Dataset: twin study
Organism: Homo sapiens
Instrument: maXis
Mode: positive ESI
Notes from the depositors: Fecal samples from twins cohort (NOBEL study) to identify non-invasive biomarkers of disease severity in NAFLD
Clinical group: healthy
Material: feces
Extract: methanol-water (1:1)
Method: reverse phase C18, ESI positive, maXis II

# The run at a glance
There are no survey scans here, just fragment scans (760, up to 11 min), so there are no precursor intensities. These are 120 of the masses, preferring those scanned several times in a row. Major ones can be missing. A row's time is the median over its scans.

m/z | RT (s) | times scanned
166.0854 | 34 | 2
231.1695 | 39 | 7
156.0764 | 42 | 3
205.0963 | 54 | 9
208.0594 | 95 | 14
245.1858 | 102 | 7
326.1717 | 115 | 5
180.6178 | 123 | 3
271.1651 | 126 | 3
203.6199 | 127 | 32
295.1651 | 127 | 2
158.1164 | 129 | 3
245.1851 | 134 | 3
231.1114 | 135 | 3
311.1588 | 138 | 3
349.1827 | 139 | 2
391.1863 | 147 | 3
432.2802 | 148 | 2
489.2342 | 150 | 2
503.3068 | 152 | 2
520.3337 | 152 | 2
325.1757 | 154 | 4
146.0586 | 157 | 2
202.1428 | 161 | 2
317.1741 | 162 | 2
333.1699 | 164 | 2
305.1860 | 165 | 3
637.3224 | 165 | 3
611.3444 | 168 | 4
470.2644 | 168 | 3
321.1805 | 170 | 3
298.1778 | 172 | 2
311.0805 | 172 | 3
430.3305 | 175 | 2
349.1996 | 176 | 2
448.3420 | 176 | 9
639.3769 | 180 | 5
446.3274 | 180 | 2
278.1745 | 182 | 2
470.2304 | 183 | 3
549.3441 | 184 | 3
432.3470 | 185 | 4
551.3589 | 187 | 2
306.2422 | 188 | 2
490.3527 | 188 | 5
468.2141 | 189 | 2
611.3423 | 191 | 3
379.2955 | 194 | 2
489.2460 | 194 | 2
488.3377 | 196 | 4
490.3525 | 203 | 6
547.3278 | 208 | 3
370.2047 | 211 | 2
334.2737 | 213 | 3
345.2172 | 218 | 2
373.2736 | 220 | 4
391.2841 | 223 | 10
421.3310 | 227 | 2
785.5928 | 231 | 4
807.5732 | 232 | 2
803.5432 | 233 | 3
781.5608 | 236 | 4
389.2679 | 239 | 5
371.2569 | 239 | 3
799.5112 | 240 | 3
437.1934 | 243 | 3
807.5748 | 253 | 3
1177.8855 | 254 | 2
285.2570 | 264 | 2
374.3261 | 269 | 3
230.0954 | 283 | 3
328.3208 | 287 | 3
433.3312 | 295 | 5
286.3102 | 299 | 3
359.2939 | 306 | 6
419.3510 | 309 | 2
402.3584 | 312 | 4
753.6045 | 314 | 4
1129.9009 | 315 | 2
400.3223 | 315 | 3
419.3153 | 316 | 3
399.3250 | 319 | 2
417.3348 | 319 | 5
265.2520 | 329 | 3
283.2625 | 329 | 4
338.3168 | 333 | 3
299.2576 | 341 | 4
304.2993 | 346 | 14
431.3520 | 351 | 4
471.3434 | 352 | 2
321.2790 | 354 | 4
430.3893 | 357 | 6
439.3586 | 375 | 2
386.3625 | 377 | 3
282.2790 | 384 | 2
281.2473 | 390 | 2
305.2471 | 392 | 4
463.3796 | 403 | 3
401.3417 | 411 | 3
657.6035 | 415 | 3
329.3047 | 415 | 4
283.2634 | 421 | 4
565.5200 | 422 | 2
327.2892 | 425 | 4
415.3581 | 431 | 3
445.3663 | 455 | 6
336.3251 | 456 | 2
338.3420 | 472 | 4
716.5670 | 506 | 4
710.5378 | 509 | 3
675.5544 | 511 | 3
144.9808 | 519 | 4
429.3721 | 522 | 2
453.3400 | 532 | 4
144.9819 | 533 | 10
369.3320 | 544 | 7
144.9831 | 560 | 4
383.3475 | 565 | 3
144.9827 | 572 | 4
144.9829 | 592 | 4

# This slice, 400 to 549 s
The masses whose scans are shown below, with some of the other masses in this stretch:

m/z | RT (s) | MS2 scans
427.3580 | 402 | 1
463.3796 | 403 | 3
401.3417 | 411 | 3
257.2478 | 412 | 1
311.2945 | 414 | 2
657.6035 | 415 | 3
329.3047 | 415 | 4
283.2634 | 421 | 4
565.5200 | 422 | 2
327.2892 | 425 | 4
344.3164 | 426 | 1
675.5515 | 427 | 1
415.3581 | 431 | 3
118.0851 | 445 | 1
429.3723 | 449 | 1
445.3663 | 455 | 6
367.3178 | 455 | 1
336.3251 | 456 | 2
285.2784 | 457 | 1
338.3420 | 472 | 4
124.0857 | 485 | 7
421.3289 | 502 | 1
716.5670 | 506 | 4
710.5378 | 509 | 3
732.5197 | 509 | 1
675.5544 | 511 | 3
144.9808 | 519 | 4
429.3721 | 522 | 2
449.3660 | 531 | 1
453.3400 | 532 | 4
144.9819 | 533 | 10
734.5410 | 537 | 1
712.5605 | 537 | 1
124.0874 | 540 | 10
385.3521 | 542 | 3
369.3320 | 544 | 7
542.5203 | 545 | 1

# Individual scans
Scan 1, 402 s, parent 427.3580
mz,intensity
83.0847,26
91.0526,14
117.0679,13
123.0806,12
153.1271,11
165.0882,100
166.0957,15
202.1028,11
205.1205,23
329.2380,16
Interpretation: Best ion formula, uncertain: C29H47O2+. A better scan would help confirm this. Much of the strong signal is not assigned to this ion.

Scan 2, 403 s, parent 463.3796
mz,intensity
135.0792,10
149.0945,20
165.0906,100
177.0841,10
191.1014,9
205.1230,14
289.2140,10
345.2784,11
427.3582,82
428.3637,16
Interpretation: C29H51O4+; most likely C29H50O4 as [M+H]+. No structure assigned. A better scan would help confirm this. (p = 0.74).
Annotated peaks:
  345.2784: C23H37O2+
  289.2140: C19H29O2+
  165.0906: C10H13O2+
  149.0945: C10H13O+
  135.0792: C9H11O+

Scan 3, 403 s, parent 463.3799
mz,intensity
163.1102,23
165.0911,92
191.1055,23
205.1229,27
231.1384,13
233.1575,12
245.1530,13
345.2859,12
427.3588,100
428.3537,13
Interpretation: Composition C29H51O4+; not identified further. A better scan would help confirm this.

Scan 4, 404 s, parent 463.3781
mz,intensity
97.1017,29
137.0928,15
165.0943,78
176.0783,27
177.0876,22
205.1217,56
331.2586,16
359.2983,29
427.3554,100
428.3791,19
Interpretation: Best ion formula, uncertain: C29H51O4+. Much of the strong signal is not assigned to this ion.

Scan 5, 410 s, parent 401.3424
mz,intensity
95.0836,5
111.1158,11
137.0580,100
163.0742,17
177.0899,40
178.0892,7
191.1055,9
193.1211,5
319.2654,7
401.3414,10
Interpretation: C27H45O2+; most likely C27H44O2 as [M+H]+. No structure assigned. A better scan would help confirm this. (p = 0.72).
Annotated peaks:
  401.3414: C27H45O2+ precursor
  193.1211: C12H17O2+
  191.1055: C12H15O2+
  177.0899: C11H13O2+
  163.0742: C10H11O2+
  137.0580: C8H9O2+
  111.1158: C8H15+
Possible structures for C27H44O2 [M+H]+ (probability):
  CC(=CCCC(C)CCCC1(C)CCc2cc(O)cc(C)c2O1)CCCC(C)C 0.16
  2,8-dimethyl-2-(4,8,12-trimethyltridecyl)chromen-6-ol, Cc1cc(O)cc2c1OC(C)(CCCC(C)CCCC(C)CCCC(C)C)C=C2 0.16
  CC(=CCCC1(C)CCc2cc(O)cc(C)c2O1)CCCC(C)CCCC(C)C 0.08
  CC(C)=CCCC(C)CCCC(C)CCCC1(C)CCc2cc(O)cc(C)c2O1 0.05
  2,8-dimethyl-2-(2,8,12-trimethyltridecyl)chromen-6-ol, Cc1cc(O)cc2c1OC(C)(CC(C)CCCCCC(C)CCCC(C)C)C=C2 0.04
  not listed 0.51

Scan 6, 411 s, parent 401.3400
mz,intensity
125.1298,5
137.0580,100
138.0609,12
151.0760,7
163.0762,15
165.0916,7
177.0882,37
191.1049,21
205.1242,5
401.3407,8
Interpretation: C27H45O2+; most likely C27H44O2 as [M+H]+. No structure assigned. A better scan would help confirm this. (p = 0.73).
Annotated peaks:
  401.3407: C27H45O2+ precursor
  191.1049: C12H15O2+
  137.0580: C8H9O2+
Possible structures for C27H44O2 [M+H]+ (probability):
  CC(=CCCC(C)CCCC1(C)CCc2cc(O)cc(C)c2O1)CCCC(C)C 0.16
  2,8-dimethyl-2-(4,8,12-trimethyltridecyl)chromen-6-ol, Cc1cc(O)cc2c1OC(C)(CCCC(C)CCCC(C)CCCC(C)C)C=C2 0.16
  CC(=CCCC1(C)CCc2cc(O)cc(C)c2O1)CCCC(C)CCCC(C)C 0.08
  CC(C)=CCCC(C)CCCC(C)CCCC1(C)CCc2cc(O)cc(C)c2O1 0.05
  2,8-dimethyl-2-(2,8,12-trimethyltridecyl)chromen-6-ol, Cc1cc(O)cc2c1OC(C)(CC(C)CCCCCC(C)CCCC(C)C)C=C2 0.04
  not listed 0.51

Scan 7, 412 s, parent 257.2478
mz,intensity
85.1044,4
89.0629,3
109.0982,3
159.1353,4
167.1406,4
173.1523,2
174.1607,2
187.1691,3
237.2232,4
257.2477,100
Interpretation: Best ion formula, uncertain: C16H33O2+.

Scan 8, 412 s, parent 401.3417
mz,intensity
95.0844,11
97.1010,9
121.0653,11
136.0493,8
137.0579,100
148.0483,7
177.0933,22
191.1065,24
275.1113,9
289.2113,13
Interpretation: C27H45O2+; most likely C27H44O2 as [M+H]+. No structure assigned. (p = 0.71). Class: Prenol lipids.
Annotated peaks:
  191.1065: C12H15O2+
  137.0579: C8H9O2+
  97.1010: C7H13+
  95.0844: C7H11+
Possible structures for C27H44O2 [M+H]+ (probability):
  CC(=CCCC(C)CCCC1(C)CCc2cc(O)cc(C)c2O1)CCCC(C)C 0.37
  2,5,8-trimethyl-2-(4,8,11-trimethyldodecyl)chromen-6-ol, Cc1cc(O)c(C)c2c1OC(C)(CCCC(C)CCCC(C)CCC(C)C)C=C2 0.07
  C=C(CCCC(C)CCCC(C)CCCC(C)C)CCC1=CC(=O)C=C(C)C1=O 0.05
  2,8-dimethyl-2-(2,8,12-trimethyltridecyl)chromen-6-ol, Cc1cc(O)cc2c1OC(C)(CC(C)CCCCCC(C)CCCC(C)C)C=C2 0.04
  not listed 0.47

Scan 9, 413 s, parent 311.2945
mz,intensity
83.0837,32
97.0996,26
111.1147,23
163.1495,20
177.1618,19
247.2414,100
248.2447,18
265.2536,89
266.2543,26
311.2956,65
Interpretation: Small ions: 97.0996 C7H13+. No confident formula. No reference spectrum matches.

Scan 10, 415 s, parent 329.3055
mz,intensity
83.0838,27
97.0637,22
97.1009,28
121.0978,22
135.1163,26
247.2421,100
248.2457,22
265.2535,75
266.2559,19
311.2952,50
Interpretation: Composition C20H41O3+; not identified further. Another ion of the same compound would help confirm this.

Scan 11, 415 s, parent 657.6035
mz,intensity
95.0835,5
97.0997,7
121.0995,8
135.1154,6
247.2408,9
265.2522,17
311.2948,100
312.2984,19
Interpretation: Composition C40H81O6+; not identified further.

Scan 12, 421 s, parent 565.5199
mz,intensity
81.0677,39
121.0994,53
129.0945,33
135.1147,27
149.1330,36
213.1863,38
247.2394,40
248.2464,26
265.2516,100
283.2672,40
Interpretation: Composition C36H69O4+; not identified further. A better scan would help confirm this. Much of the strong signal is not assigned to this ion.

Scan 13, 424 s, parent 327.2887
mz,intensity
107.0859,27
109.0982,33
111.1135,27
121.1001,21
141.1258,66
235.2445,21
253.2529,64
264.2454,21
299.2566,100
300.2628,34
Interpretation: Best ion formula, uncertain: C20H39O3+.

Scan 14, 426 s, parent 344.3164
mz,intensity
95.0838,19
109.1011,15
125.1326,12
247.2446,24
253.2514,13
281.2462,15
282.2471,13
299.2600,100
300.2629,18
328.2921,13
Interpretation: Best ion formula, uncertain: C20H42NO3+.

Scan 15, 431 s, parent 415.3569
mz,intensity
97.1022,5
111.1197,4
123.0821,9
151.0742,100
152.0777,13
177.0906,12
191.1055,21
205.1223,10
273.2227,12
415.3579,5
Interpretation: Best ion formula, uncertain: C28H47O2+. A better scan would help confirm this. (p = 0.81).
Annotated peaks:
  415.3579: C28H47O2+ precursor
  205.1223: C13H17O2+
  191.1055: C12H15O2+
  177.0906: C11H13O2+
  151.0742: C9H11O2+
Possible structures for C28H46O2 [M+H]+ (probability):
  dehydro-gamma-tocopherol, Cc1c(O)cc2c(c1C)OC(C)(CCCC(C)CCCC(C)CCCC(C)C)C=C2 0.10
  CC(=CCCC1(C)CCc2cc(O)c(C)c(C)c2O1)CCCC(C)CCCC(C)C 0.06
  CC(C)=CCCC(C)CCCC(C)CCCC1(C)CCc2cc(O)c(C)c(C)c2O1 0.06
  CC(=CCCC(C)CCCC1(C)CCc2c(C)c(O)cc(C)c2O1)CCCC(C)C 0.04
  CC(=CCCC(C)CCCC1(C)CCc2cc(O)c(C)c(C)c2O1)CCCC(C)C 0.04
  not listed 0.70

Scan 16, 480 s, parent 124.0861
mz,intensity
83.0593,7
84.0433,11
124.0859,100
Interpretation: Best ion formula, uncertain: C6H10N3+. A better scan would help confirm this.

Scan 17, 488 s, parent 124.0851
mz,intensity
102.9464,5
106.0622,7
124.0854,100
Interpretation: Best ion formula, uncertain: C6H10N3+.

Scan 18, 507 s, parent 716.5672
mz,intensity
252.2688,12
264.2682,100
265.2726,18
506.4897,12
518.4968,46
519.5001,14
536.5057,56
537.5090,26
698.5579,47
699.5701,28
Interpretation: Composition C40H78NO9+; not identified further. A better scan would help confirm this.

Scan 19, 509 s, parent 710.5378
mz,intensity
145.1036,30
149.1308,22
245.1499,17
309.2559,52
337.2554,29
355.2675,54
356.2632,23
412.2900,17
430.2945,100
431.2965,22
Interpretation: C44H72NO6+; most likely C44H71NO6 as [M+H]+. No structure assigned. (p = 0.80). Class: Steroids and steroid derivatives. A better scan would help confirm this.
Annotated peaks:
  430.2945: C26H40NO4+
  337.2554: C17H37O6+
  309.2559: C23H33+
  149.1308: C11H17+
Possible structures for C44H71NO6 [M+H]+ (probability):
  CCCCCC=CCC=CCCCCCCCC(=O)OC1CCC2(C)C(CCC3C2CC(=O)C2(C)C(C(C)CCC(=O)NCC(=O)O)CCC32)C1 (in silico) 0.15
  not listed 0.85

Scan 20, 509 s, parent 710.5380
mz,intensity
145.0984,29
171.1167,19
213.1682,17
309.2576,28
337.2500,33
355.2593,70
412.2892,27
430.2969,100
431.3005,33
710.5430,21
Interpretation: Best ion formula, uncertain: C44H72NO6+. A better scan would help confirm this.

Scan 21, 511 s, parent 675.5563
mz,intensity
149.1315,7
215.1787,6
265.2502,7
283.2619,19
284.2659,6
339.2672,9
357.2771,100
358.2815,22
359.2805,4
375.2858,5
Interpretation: C42H75O6+; most likely C42H74O6 as [M+H]+. No structure assigned. (p = 0.89).
Annotated peaks:
  375.2858: C24H39O3+
  357.2771: C24H37O2+
  339.2672: C24H35O+
  283.2619: C18H35O2+
  265.2502: C18H33O+
  215.1787: C16H23+
  149.1315: C11H17+
Possible structures for C42H74O6 [M+H]+ (probability):
  CCCCCCC(O)CCCCCCCCCCC(=O)OC1CCC2(C)C(CCC3C2CC(O)C2(C)C(C(C)CCC(=O)O)CCC32)C1 (in silico) 0.08
  CCCCCCC(O)CCCCCCCCCCC(=O)OC1CCC2(C)C(C1)CC(O)C1C2CCC2(C)C(C(C)CCC(=O)O)CCC12 (in silico) 0.06
  not listed 0.86

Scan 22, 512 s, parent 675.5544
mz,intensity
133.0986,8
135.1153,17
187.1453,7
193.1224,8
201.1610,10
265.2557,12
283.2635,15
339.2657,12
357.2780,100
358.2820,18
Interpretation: Best ion formula, uncertain: C42H75O6+. A better scan would help confirm this. (p = 0.83).
Annotated peaks:
  357.2780: C24H37O2+
  339.2657: C24H35O+
  135.1153: C10H15+

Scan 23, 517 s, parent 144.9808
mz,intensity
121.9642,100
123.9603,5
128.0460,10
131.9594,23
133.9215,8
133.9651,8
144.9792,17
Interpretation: Likely inorganic or metal-containing ion. (p = 0.80)

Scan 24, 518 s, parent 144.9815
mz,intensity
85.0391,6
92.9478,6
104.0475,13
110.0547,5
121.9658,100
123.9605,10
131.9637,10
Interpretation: Best ion formula, uncertain: C2H7ClO3P+. A better scan would help confirm this. Much of the strong signal is not assigned to this ion.

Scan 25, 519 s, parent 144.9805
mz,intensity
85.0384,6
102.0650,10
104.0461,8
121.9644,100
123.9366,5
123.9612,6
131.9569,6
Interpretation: Best ion formula, uncertain: C2H7ClO3P+. A better scan would help confirm this. Much of the strong signal is not assigned to this ion.

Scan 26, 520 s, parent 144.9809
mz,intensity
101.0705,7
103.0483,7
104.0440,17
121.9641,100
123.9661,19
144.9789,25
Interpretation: Best ion formula, uncertain: C2H7ClO3P+. A better scan would help confirm this. Much of the strong signal is not assigned to this ion.

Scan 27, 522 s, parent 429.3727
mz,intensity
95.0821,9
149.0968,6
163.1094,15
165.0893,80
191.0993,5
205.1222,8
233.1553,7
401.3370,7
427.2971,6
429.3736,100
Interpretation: Formula candidates: C29H49O2+ 0.22. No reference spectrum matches.

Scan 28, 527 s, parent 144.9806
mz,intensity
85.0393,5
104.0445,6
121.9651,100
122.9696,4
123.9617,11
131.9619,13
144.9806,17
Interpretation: Likely inorganic or metal-containing ion. (p = 0.80)

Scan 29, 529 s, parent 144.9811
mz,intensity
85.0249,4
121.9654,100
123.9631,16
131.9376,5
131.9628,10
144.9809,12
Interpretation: Likely inorganic or metal-containing ion. (p = 0.80)

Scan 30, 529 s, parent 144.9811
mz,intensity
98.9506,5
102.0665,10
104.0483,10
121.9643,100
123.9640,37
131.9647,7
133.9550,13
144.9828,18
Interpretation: Likely inorganic or metal-containing ion. (p = 0.80)

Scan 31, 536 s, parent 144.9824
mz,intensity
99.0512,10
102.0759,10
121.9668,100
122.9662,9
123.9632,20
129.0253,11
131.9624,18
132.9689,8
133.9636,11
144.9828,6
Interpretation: Likely inorganic or metal-containing ion. (p = 0.80)

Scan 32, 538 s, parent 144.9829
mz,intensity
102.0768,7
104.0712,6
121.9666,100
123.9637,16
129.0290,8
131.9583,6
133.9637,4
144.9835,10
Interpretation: Likely inorganic or metal-containing ion. (p = 0.80)

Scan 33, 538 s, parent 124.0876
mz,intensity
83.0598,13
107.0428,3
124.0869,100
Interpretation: Best ion formula, uncertain: C6H10N3+. A better scan would help confirm this. (p = 0.58).
Annotated peaks:
  124.0869: C6H10N3+ precursor
  83.0598: C4H7N2+

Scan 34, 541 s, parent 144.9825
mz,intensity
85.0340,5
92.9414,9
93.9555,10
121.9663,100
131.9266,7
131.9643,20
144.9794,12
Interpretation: Best ion formula, uncertain: C5H2N2NaS+. Much of the strong signal is not assigned to this ion.

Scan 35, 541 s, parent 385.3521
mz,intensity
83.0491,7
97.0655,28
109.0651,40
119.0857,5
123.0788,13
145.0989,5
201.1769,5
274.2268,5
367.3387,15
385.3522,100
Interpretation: Precursor loses H2O to 367.3387. Small ions: 119.0857 C9H11+, 109.0651 C7H9O+, 83.0491 C5H7O+. No confident formula. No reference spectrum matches.

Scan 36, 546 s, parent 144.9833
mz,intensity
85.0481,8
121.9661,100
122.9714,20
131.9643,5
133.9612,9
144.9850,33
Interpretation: Best ion formula, uncertain: C5H2N2NaS+. Much of the strong signal is not assigned to this ion.

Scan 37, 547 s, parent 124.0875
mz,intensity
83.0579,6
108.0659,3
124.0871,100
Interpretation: Best ion formula, uncertain: C6H10N3+. A better scan would help confirm this.

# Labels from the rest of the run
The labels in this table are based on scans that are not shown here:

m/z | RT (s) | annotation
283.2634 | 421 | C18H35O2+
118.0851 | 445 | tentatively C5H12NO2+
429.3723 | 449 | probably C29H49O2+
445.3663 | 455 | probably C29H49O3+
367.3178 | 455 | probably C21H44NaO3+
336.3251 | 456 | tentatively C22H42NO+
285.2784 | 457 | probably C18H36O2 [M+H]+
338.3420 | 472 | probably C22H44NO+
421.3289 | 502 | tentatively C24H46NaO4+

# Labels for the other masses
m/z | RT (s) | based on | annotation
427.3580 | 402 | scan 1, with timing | probably [M+H-2H2O]+ of the molecule that gives 463.3796 (C29H50O4)
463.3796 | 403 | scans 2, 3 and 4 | probably C29H50O4 [M+H]+
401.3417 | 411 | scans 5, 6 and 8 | probably C27H44O2 [M+H]+
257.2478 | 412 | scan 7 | tentatively C16H33O2+
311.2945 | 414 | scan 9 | unassigned
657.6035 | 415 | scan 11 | probably C40H81O6+
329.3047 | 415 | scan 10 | probably C20H41O3+
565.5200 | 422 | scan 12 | probably C36H69O4+ (the spectrum may be mixed)
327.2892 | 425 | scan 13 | tentatively C20H39O3+
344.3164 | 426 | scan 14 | tentatively C20H42NO3+
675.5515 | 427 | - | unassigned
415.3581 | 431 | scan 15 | tentatively C28H47O2+
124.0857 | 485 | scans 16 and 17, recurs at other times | tentatively C6H10N3+ (perhaps background, or a peak's tail)
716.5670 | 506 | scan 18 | probably C40H78NO9+
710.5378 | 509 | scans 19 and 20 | probably C44H71NO6 [M+H]+
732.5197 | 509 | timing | probably [M+Na]+ of the molecule that gives 710.5378 (C44H71NO6)
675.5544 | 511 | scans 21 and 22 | probably C42H74O6 [M+H]+
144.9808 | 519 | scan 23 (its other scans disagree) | probably an inorganic or metal-containing ion
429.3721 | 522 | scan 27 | unassigned
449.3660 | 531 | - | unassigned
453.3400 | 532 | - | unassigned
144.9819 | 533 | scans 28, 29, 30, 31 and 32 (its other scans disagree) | probably an inorganic or metal-containing ion
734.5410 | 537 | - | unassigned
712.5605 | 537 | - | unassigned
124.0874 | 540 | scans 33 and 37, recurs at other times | tentatively C6H10N3+ (perhaps background, or a peak's tail)
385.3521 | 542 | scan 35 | unassigned
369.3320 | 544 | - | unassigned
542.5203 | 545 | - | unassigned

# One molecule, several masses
- At 403 s, 2 masses probably come from one molecule, C29H50O4: 463.3796 [M+H]+ and 427.3580 [M+H-2H2O]+.
- At 509 s, 2 masses probably come from one molecule, C44H71NO6: 710.5378 [M+H]+ and 732.5197 [M+Na]+.